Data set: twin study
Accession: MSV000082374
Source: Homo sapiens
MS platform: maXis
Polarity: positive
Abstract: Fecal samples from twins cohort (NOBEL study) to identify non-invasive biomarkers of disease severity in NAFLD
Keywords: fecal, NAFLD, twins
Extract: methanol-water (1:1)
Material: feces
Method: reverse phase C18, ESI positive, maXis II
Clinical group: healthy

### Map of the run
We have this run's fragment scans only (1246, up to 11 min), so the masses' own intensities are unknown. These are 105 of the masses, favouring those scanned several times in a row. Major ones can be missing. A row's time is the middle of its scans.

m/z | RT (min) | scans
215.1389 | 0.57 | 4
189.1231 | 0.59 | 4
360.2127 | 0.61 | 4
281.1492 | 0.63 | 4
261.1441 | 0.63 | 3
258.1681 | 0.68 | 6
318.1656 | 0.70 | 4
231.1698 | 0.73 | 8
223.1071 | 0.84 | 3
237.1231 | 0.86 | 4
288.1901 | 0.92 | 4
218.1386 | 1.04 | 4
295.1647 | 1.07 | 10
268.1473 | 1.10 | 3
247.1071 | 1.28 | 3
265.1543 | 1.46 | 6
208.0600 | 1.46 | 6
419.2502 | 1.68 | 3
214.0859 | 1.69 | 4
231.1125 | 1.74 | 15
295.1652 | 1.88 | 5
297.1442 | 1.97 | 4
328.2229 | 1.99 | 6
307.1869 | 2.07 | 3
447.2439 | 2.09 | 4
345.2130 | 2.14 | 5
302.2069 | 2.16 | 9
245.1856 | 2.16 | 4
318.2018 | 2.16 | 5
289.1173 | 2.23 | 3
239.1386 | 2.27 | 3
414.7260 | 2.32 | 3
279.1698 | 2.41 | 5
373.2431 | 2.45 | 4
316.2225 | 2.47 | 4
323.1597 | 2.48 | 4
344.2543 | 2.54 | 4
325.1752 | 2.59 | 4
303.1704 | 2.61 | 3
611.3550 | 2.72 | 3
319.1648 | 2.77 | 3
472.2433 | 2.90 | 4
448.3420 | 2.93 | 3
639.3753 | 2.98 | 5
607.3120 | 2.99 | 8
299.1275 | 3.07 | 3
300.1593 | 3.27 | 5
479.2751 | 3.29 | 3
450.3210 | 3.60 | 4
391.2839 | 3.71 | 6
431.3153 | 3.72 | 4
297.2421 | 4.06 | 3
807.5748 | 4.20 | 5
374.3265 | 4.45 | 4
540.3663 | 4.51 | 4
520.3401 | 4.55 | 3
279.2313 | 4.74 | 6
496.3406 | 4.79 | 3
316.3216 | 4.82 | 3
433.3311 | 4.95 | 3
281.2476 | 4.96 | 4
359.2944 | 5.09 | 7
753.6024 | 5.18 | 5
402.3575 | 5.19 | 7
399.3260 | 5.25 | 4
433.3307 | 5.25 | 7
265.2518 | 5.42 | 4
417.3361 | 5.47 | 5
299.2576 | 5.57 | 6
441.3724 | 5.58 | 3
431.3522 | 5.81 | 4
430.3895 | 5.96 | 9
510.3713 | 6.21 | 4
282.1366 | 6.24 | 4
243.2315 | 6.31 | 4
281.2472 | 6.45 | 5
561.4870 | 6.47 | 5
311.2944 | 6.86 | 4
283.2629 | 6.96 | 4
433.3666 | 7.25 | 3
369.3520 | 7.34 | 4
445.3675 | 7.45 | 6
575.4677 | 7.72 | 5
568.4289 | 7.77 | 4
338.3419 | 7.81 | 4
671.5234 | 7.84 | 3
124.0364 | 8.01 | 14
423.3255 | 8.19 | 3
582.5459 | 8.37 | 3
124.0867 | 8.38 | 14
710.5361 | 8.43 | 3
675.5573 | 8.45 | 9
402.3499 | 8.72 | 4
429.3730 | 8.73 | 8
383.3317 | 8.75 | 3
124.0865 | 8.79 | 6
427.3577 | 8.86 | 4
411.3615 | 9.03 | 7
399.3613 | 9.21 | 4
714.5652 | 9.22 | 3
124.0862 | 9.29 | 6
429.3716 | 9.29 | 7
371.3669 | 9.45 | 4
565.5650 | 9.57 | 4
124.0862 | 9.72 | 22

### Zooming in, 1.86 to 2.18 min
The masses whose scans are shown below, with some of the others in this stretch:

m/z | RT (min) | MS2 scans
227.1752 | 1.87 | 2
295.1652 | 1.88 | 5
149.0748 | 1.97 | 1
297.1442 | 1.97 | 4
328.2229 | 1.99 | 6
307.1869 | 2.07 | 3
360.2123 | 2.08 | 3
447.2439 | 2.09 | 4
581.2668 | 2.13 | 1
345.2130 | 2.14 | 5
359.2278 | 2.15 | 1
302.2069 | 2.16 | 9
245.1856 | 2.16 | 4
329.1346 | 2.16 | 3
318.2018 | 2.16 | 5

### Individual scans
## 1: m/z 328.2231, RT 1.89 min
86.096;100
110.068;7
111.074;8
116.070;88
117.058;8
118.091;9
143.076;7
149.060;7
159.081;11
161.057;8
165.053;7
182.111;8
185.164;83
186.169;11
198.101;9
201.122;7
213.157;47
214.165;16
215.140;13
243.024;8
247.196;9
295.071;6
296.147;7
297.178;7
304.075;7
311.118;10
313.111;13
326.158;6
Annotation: Likely formula C16H29N3O4 ([M+H]+, ion C16H30N3O4+). Likely class: Carboxylic acids and derivatives.
Structure candidates for C16H29N3O4 [M+H]+, most likely first: Leu-Val-Pro, CC(C)CC(N)C(=O)NC(C(=O)N1CCCC1C(=O)O)C(C)C 0.21; Ile-Val-Pro, CCC(C)C(N)C(=O)NC(C(=O)N1CCCC1C(=O)O)C(C)C 0.17; Val-Leu-Pro, CC(C)CC(NC(=O)C(N)C(C)C)C(=O)N1CCCC1C(=O)O 0.11; Val-Ile-Pro, CCC(C)C(NC(=O)C(N)C(C)C)C(=O)N1CCCC1C(=O)O 0.10; none of these 0.41
Fragment ions: 86.096: C5H12N+; 116.070: C5H10NO2+; 149.060: C9H9O2+; 159.081: C11H11O+; 165.053: C9H9O3+; 185.164: C10H21N2O+; 201.122: C9H17N2O3+; 215.140: C13H17N3+•; 297.178: C15H25N2O4+

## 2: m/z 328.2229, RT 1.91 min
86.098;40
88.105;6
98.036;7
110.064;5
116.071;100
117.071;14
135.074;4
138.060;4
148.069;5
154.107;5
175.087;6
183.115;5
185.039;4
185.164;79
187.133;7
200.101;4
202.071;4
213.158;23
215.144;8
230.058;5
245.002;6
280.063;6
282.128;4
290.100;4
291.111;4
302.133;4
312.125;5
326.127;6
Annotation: Likely formula C16H29N3O4 ([M+H]+, ion C16H30N3O4+). This scan alone may not settle the call.
Structure candidates for C16H29N3O4 [M+H]+, most likely first: Ile-Val-Pro, CCC(C)C(N)C(=O)NC(C(=O)N1CCCC1C(=O)O)C(C)C 0.26; Leu-Val-Pro, CC(C)CC(N)C(=O)NC(C(=O)N1CCCC1C(=O)O)C(C)C 0.16; Val-Ile-Pro, CCC(C)C(NC(=O)C(N)C(C)C)C(=O)N1CCCC1C(=O)O 0.14; Val-Leu-Pro, CC(C)CC(NC(=O)C(N)C(C)C)C(=O)N1CCCC1C(=O)O 0.09; none of these 0.35
Fragment ions: 116.071: C5H10NO2+; 175.087: C10H11N2O+; 183.115: C14H15+; 185.164: C10H21N2O+; 187.133: C10H19O3+; 200.101: C8H14N3O3+; 213.158: C11H21N2O2+

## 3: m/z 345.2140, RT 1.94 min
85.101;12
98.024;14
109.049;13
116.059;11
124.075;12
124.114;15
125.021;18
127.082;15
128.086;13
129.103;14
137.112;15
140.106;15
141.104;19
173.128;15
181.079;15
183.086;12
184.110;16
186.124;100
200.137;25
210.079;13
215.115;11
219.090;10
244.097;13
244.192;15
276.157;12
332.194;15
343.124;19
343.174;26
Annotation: Small ions: 98.024 C4H4NO2+, 85.101 C6H13+.

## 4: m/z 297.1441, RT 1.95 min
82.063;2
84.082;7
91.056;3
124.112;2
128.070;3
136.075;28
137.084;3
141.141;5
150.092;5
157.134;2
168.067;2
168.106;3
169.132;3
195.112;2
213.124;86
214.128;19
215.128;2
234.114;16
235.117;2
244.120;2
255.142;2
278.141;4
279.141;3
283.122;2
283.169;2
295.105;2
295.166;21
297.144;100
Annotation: Candidate ion formulas, none certain: C14H21N2O5+, score 0.12.

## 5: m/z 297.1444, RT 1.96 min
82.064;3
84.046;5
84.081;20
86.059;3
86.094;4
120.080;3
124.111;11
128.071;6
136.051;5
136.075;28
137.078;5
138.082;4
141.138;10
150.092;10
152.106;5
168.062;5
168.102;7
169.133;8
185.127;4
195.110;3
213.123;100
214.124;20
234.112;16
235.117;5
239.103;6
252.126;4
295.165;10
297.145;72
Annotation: Small ions: 141.138 C8H17N2+, 128.071 C6H10NO2+, 84.081 C5H10N+. Commonly read as 84.081 (lysine or pipecolate immonium), though other structures fit. Candidate ion formulas, none certain: C14H21N2O5+, score 0.38.

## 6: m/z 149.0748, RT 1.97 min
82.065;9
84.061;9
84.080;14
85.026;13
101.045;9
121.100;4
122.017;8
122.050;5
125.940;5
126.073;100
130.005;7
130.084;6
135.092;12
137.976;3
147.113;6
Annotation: Small ions: 84.080 C5H10N+.

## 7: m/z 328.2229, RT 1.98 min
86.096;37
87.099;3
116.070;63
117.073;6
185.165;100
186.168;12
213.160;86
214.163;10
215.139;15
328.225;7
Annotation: Likely formula C16H29N3O4 ([M+H]+, ion C16H30N3O4+). Likely class: Carboxylic acids and derivatives.
Structure candidates for C16H29N3O4 [M+H]+, most likely first: Val-Leu-Pro, CC(C)CC(NC(=O)C(N)C(C)C)C(=O)N1CCCC1C(=O)O 0.29; Val-Ile-Pro, CCC(C)C(NC(=O)C(N)C(C)C)C(=O)N1CCCC1C(=O)O 0.14; Ile-Val-Pro, CCC(C)C(N)C(=O)NC(C(=O)N1CCCC1C(=O)O)C(C)C 0.06; Leu-Val-Pro, CC(C)CC(N)C(=O)NC(C(=O)N1CCCC1C(=O)O)C(C)C 0.05; none of these 0.46
Fragment ions: 86.096: C5H12N+; 116.070: C5H10NO2+; 185.165: C10H21N2O+; 213.160: C11H21N2O2+; 215.139: C10H19N2O3+; 328.225: C16H30N3O4+ (precursor)

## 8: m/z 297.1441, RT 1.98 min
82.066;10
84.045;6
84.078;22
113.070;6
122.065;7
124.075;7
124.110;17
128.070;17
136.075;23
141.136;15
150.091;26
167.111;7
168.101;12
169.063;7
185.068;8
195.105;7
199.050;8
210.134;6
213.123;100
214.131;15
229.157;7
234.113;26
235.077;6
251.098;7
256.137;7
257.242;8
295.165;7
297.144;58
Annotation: Best ion formula, uncertain: C14H21N2O5+.
Fragment ions: 82.066: C5H8N+; 84.045: C4H6NO+; 113.070: C5H9N2O+; 124.075: C7H10NO+; 128.070: C6H10NO2+; 136.075: C8H10NO+; 150.091: C9H12NO+; 168.101: C9H14NO2+; 199.050: C11H7N2O2+; 213.123: C10H17N2O3+; 234.113: C13H16NO3+; 297.144: C14H21N2O5+ (precursor)

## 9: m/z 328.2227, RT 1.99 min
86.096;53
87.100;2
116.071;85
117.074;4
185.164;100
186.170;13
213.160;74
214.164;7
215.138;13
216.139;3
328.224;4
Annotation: Likely formula C16H29N3O4 ([M+H]+, ion C16H30N3O4+). Likely class: Carboxylic acids and derivatives.
Structure candidates for C16H29N3O4 [M+H]+, most likely first: Val-Leu-Pro, CC(C)CC(NC(=O)C(N)C(C)C)C(=O)N1CCCC1C(=O)O 0.29; Val-Ile-Pro, CCC(C)C(NC(=O)C(N)C(C)C)C(=O)N1CCCC1C(=O)O 0.14; Ile-Val-Pro, CCC(C)C(N)C(=O)NC(C(=O)N1CCCC1C(=O)O)C(C)C 0.06; Leu-Val-Pro, CC(C)CC(N)C(=O)NC(C(=O)N1CCCC1C(=O)O)C(C)C 0.05; none of these 0.46
Fragment ions: 86.096: C5H12N+; 116.071: C5H10NO2+; 185.164: C10H21N2O+; 213.160: C11H21N2O2+; 215.138: C10H19N2O3+; 328.224: C16H30N3O4+ (precursor)

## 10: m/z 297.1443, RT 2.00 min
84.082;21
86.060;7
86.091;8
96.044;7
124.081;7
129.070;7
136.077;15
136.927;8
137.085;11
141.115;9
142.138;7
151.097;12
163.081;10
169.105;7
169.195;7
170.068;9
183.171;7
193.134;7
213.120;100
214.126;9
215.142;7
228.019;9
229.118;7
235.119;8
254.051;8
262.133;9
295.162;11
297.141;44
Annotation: Small ions: 129.070 C10H9+, 86.060 C4H8NO+, 84.082 C5H10N+. Commonly read as 84.082 (lysine or pipecolate immonium), though other structures fit.

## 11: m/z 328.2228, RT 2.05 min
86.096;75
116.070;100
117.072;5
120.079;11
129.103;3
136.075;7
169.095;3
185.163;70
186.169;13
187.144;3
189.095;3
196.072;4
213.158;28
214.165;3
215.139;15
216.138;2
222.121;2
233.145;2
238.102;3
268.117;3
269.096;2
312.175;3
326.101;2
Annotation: Likely formula C16H29N3O4 ([M+H]+, ion C16H30N3O4+). Likely class: Carboxylic acids and derivatives.
Structure candidates for C16H29N3O4 [M+H]+, most likely first: Ile-Val-Pro, CCC(C)C(N)C(=O)NC(C(=O)N1CCCC1C(=O)O)C(C)C 0.10; Val-Ile-Pro, CCC(C)C(NC(=O)C(N)C(C)C)C(=O)N1CCCC1C(=O)O 0.08; Leu-Val-Pro, CC(C)CC(N)C(=O)NC(C(=O)N1CCCC1C(=O)O)C(C)C 0.06; Val-Leu-Pro, CC(C)CC(NC(=O)C(N)C(C)C)C(=O)N1CCCC1C(=O)O 0.04; none of these 0.72
Fragment ions: 86.096: C5H12N+; 116.070: C5H10NO2+; 136.075: C8H10NO+; 185.163: C10H21N2O+; 213.158: C11H21N2O2+; 215.139: C10H19N2O3+

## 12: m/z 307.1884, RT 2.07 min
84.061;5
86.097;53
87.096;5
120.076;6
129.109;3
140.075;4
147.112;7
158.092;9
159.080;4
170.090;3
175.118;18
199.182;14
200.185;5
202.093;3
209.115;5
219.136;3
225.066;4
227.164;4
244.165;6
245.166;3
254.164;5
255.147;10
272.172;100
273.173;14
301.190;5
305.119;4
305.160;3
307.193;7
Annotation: Small ions: 147.112 C6H15N2O2+, 86.097 C5H12N+. Commonly read as 86.097 (leucine or isoleucine immonium), though other structures fit.

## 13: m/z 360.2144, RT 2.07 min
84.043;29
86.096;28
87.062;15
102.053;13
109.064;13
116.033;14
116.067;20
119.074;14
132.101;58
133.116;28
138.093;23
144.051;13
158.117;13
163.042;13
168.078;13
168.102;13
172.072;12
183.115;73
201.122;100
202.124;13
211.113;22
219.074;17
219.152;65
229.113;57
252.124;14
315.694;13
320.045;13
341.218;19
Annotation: Best ion formula, uncertain: C16H30N3O6+. This scan alone may not settle the call.

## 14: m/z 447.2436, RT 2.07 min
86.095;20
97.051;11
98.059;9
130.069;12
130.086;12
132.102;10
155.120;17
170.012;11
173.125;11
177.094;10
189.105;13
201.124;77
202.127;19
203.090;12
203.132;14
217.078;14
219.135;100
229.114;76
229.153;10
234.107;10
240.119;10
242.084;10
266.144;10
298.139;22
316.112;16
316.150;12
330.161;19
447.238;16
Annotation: Likely formula C19H34N4O8 ([M+H]+, ion C19H35N4O8+). This scan alone may not settle the call.
Fragment ions: 86.095: C5H12N+; 98.059: C5H8NO+; 130.086: C6H12NO2+; 132.102: C6H14NO2+; 201.124: C9H17N2O3+; 203.090: C9H15O5+; 219.135: C12H17N3O+•; 229.114: C5H17N4O6+; 229.153: C11H21N2O3+; 234.107: C8H16N3O5+; 240.119: C7H18N3O6+; 298.139: C13H20N3O5+; 316.112: C12H18N3O7+; 316.150: C13H22N3O6+

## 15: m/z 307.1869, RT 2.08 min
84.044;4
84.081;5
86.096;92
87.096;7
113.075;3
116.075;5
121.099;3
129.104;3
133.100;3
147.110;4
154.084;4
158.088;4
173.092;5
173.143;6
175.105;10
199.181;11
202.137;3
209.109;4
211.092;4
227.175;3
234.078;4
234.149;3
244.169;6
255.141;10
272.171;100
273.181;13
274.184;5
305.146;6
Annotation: Small ions: 86.096 C5H12N+. Commonly read as 86.096 (leucine or isoleucine immonium), though other structures fit. Candidate ion formulas, none certain: C13H27N2O6+, score 0.24.

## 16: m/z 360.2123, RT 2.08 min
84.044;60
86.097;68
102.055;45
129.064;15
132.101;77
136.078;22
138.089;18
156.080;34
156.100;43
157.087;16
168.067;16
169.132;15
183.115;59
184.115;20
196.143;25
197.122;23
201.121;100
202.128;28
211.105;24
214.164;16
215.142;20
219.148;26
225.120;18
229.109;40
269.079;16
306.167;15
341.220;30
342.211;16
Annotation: Likely formula C16H29N3O6 ([M+H]+, ion C16H30N3O6+). This scan alone may not settle the call.
Structure candidates for C16H29N3O6 [M+H]+, most likely first: Asp-Ile-Leu, CCC(C)C(NC(=O)C(N)CC(=O)O)C(=O)NC(CC(C)C)C(=O)O 0.10; Glu-Val-Leu, CC(C)CC(NC(=O)C(NC(=O)C(N)CCC(=O)O)C(C)C)C(=O)O 0.10; Glu-Val-Ile, CCC(C)C(NC(=O)C(NC(=O)C(N)CCC(=O)O)C(C)C)C(=O)O 0.06; Asp-Ile-Ile, CCC(C)C(NC(=O)C(NC(=O)C(N)CC(=O)O)C(C)CC)C(=O)O 0.05; none of these 0.69
Fragment ions: 84.044: C4H6NO+; 86.097: C5H12N+; 102.055: C4H8NO2+; 129.064: C5H9N2O2+; 132.101: C6H14NO2+; 156.080: C11H10N+; 157.087: C11H11N+•; 168.067: C11H8N2+•; 169.132: C9H17N2O+; 183.115: C14H15+; 196.143: C10H18N3O+; 215.142: C15H19O+; 219.148: C13H19N2O+; 229.109: C14H15NO2+•; 306.167: C12H24N3O6+

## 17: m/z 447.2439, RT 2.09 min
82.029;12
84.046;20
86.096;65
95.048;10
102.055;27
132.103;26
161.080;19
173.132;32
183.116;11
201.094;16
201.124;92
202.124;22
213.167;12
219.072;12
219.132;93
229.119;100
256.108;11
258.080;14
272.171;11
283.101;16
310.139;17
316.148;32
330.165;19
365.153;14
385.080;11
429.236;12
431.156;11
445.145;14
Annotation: Best ion formula, uncertain: C19H35N4O8+.
Fragment ions: 82.029: C4H4NO+; 86.096: C5H12N+; 102.055: C4H8NO2+; 161.080: C7H13O4+; 173.132: C13H17+; 183.116: C14H15+; 201.124: C9H17N2O3+; 219.072: C6H11N4O5+; 219.132: C9H19N2O4+; 229.119: C10H17N2O4+; 256.108: C16H16O3+•; 310.139: C16H22O6+•; 316.148: C13H22N3O6+; 330.165: C14H24N3O6+

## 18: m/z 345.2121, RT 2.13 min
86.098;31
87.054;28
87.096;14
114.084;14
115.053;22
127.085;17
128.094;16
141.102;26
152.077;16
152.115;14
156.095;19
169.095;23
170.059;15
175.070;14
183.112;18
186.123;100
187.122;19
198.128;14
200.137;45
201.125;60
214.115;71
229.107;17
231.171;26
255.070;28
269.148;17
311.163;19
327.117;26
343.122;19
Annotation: Best ion formula, uncertain: C15H29N4O5+. This scan alone may not settle the call.
Structure candidates for C15H28N4O5 [M+H]+, most likely first: Asn-Ile-Val, CCC(C)C(NC(=O)C(N)CC(N)=O)C(=O)NC(C(=O)O)C(C)C 0.04; Val-Asn-Ile, CCC(C)C(NC(=O)C(CC(N)=O)NC(=O)C(N)C(C)C)C(=O)O 0.04; COC(=O)C(C)(C)NC(=O)C(CC(C)C)NC(=O)CNC(=O)CN 0.03; Asn-Val-Ile, CCC(C)C(NC(=O)C(NC(=O)C(N)CC(N)=O)C(C)C)C(=O)O 0.03; none of these 0.86
Fragment ions: 87.054: C3H7N2O+; 141.102: C7H13N2O+; 170.059: C11H8NO+; 175.070: C6H11N2O4+; 183.112: C9H15N2O2+; 186.123: C8H16N3O2+; 187.122: C12H15N2+; 198.128: C14H16N+; 200.137: C9H18N3O2+; 231.171: C11H23N2O3+; 269.148: C13H21N2O4+

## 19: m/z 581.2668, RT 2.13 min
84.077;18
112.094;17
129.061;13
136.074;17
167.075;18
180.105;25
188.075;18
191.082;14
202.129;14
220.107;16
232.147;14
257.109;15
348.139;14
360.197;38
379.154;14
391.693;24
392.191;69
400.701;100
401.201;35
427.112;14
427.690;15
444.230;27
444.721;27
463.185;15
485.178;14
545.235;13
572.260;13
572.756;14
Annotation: Neutral losses: C6H12O6 to 401.201.

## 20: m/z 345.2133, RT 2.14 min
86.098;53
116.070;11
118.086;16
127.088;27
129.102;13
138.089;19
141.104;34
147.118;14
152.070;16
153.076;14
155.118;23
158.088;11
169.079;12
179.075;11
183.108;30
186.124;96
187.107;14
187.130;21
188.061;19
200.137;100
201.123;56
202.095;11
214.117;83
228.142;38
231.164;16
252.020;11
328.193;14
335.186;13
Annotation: Best ion formula, uncertain: C15H29N4O5+. This scan alone may not settle the call.
Structure candidates for C15H28N4O5 [M+H]+, most likely first: Asn-Ile-Val, CCC(C)C(NC(=O)C(N)CC(N)=O)C(=O)NC(C(=O)O)C(C)C 0.04; Val-Asn-Ile, CCC(C)C(NC(=O)C(CC(N)=O)NC(=O)C(N)C(C)C)C(=O)O 0.04; COC(=O)C(C)(C)NC(=O)C(CC(C)C)NC(=O)CNC(=O)CN 0.03; Asn-Val-Ile, CCC(C)C(NC(=O)C(NC(=O)C(N)CC(N)=O)C(C)C)C(=O)O 0.03; none of these 0.86
Fragment ions: 116.070: C5H10NO2+; 118.086: C5H12NO2+; 129.102: C6H13N2O+; 138.089: C6H10N4+•; 152.070: C8H10NO2+; 155.118: C8H15N2O+; 183.108: C4H15N4O4+; 186.124: C8H16N3O2+; 187.107: C8H15N2O3+; 200.137: C9H18N3O2+; 201.123: C9H17N2O3+; 214.117: C9H16N3O3+

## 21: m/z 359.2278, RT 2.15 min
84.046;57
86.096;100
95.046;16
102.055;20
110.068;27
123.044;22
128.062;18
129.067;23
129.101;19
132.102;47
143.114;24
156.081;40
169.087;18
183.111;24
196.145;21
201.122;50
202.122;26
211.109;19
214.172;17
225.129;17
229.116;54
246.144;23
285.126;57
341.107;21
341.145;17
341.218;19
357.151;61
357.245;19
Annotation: Best ion formula, uncertain: C16H31N4O5+.
Structure candidates for C16H30N4O5 [M+H]+, most likely first: Leu-Asn-Ile, CCC(C)C(NC(=O)C(CC(N)=O)NC(=O)C(N)CC(C)C)C(=O)O 0.15; Leu-Asn-Leu, CC(C)CC(N)C(=O)NC(CC(N)=O)C(=O)NC(CC(C)C)C(=O)O 0.11; Ile-Asn-Leu, CCC(C)C(N)C(=O)NC(CC(N)=O)C(=O)NC(CC(C)C)C(=O)O 0.05; Ile-Asn-Ile, CCC(C)C(N)C(=O)NC(CC(N)=O)C(=O)NC(C(=O)O)C(C)CC 0.04; none of these 0.65
Fragment ions: 86.096: C5H12N+; 102.055: C4H8NO2+; 123.044: C7H7O2+; 128.062: C10H8+•; 129.101: C6H13N2O+; 132.102: C6H14NO2+; 156.081: C11H10N+; 169.087: C12H11N+•; 183.111: C9H15N2O2+; 201.122: C9H17N2O3+; 202.122: C13H16NO+; 211.109: C13H13N3+•; 246.144: C10H20N3O4+; 341.218: C16H29N4O4+

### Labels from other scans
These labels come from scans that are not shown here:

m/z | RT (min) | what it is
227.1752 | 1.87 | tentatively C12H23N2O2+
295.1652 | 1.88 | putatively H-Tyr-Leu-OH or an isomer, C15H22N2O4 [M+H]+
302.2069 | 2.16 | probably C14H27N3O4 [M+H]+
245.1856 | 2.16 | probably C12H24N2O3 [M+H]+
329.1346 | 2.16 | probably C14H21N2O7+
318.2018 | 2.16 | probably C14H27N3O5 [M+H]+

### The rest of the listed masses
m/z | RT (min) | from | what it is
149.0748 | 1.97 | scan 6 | no label
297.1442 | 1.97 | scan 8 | tentatively C14H21N2O5+
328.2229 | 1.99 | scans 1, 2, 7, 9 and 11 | probably C16H29N3O4 [M+H]+
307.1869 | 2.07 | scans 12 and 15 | no label
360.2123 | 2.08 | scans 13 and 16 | probably C16H29N3O6 [M+H]+
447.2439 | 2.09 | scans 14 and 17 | probably C19H34N4O8 [M+H]+
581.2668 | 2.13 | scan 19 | no label
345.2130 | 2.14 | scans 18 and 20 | tentatively C15H29N4O5+
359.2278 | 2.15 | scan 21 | tentatively C16H31N4O5+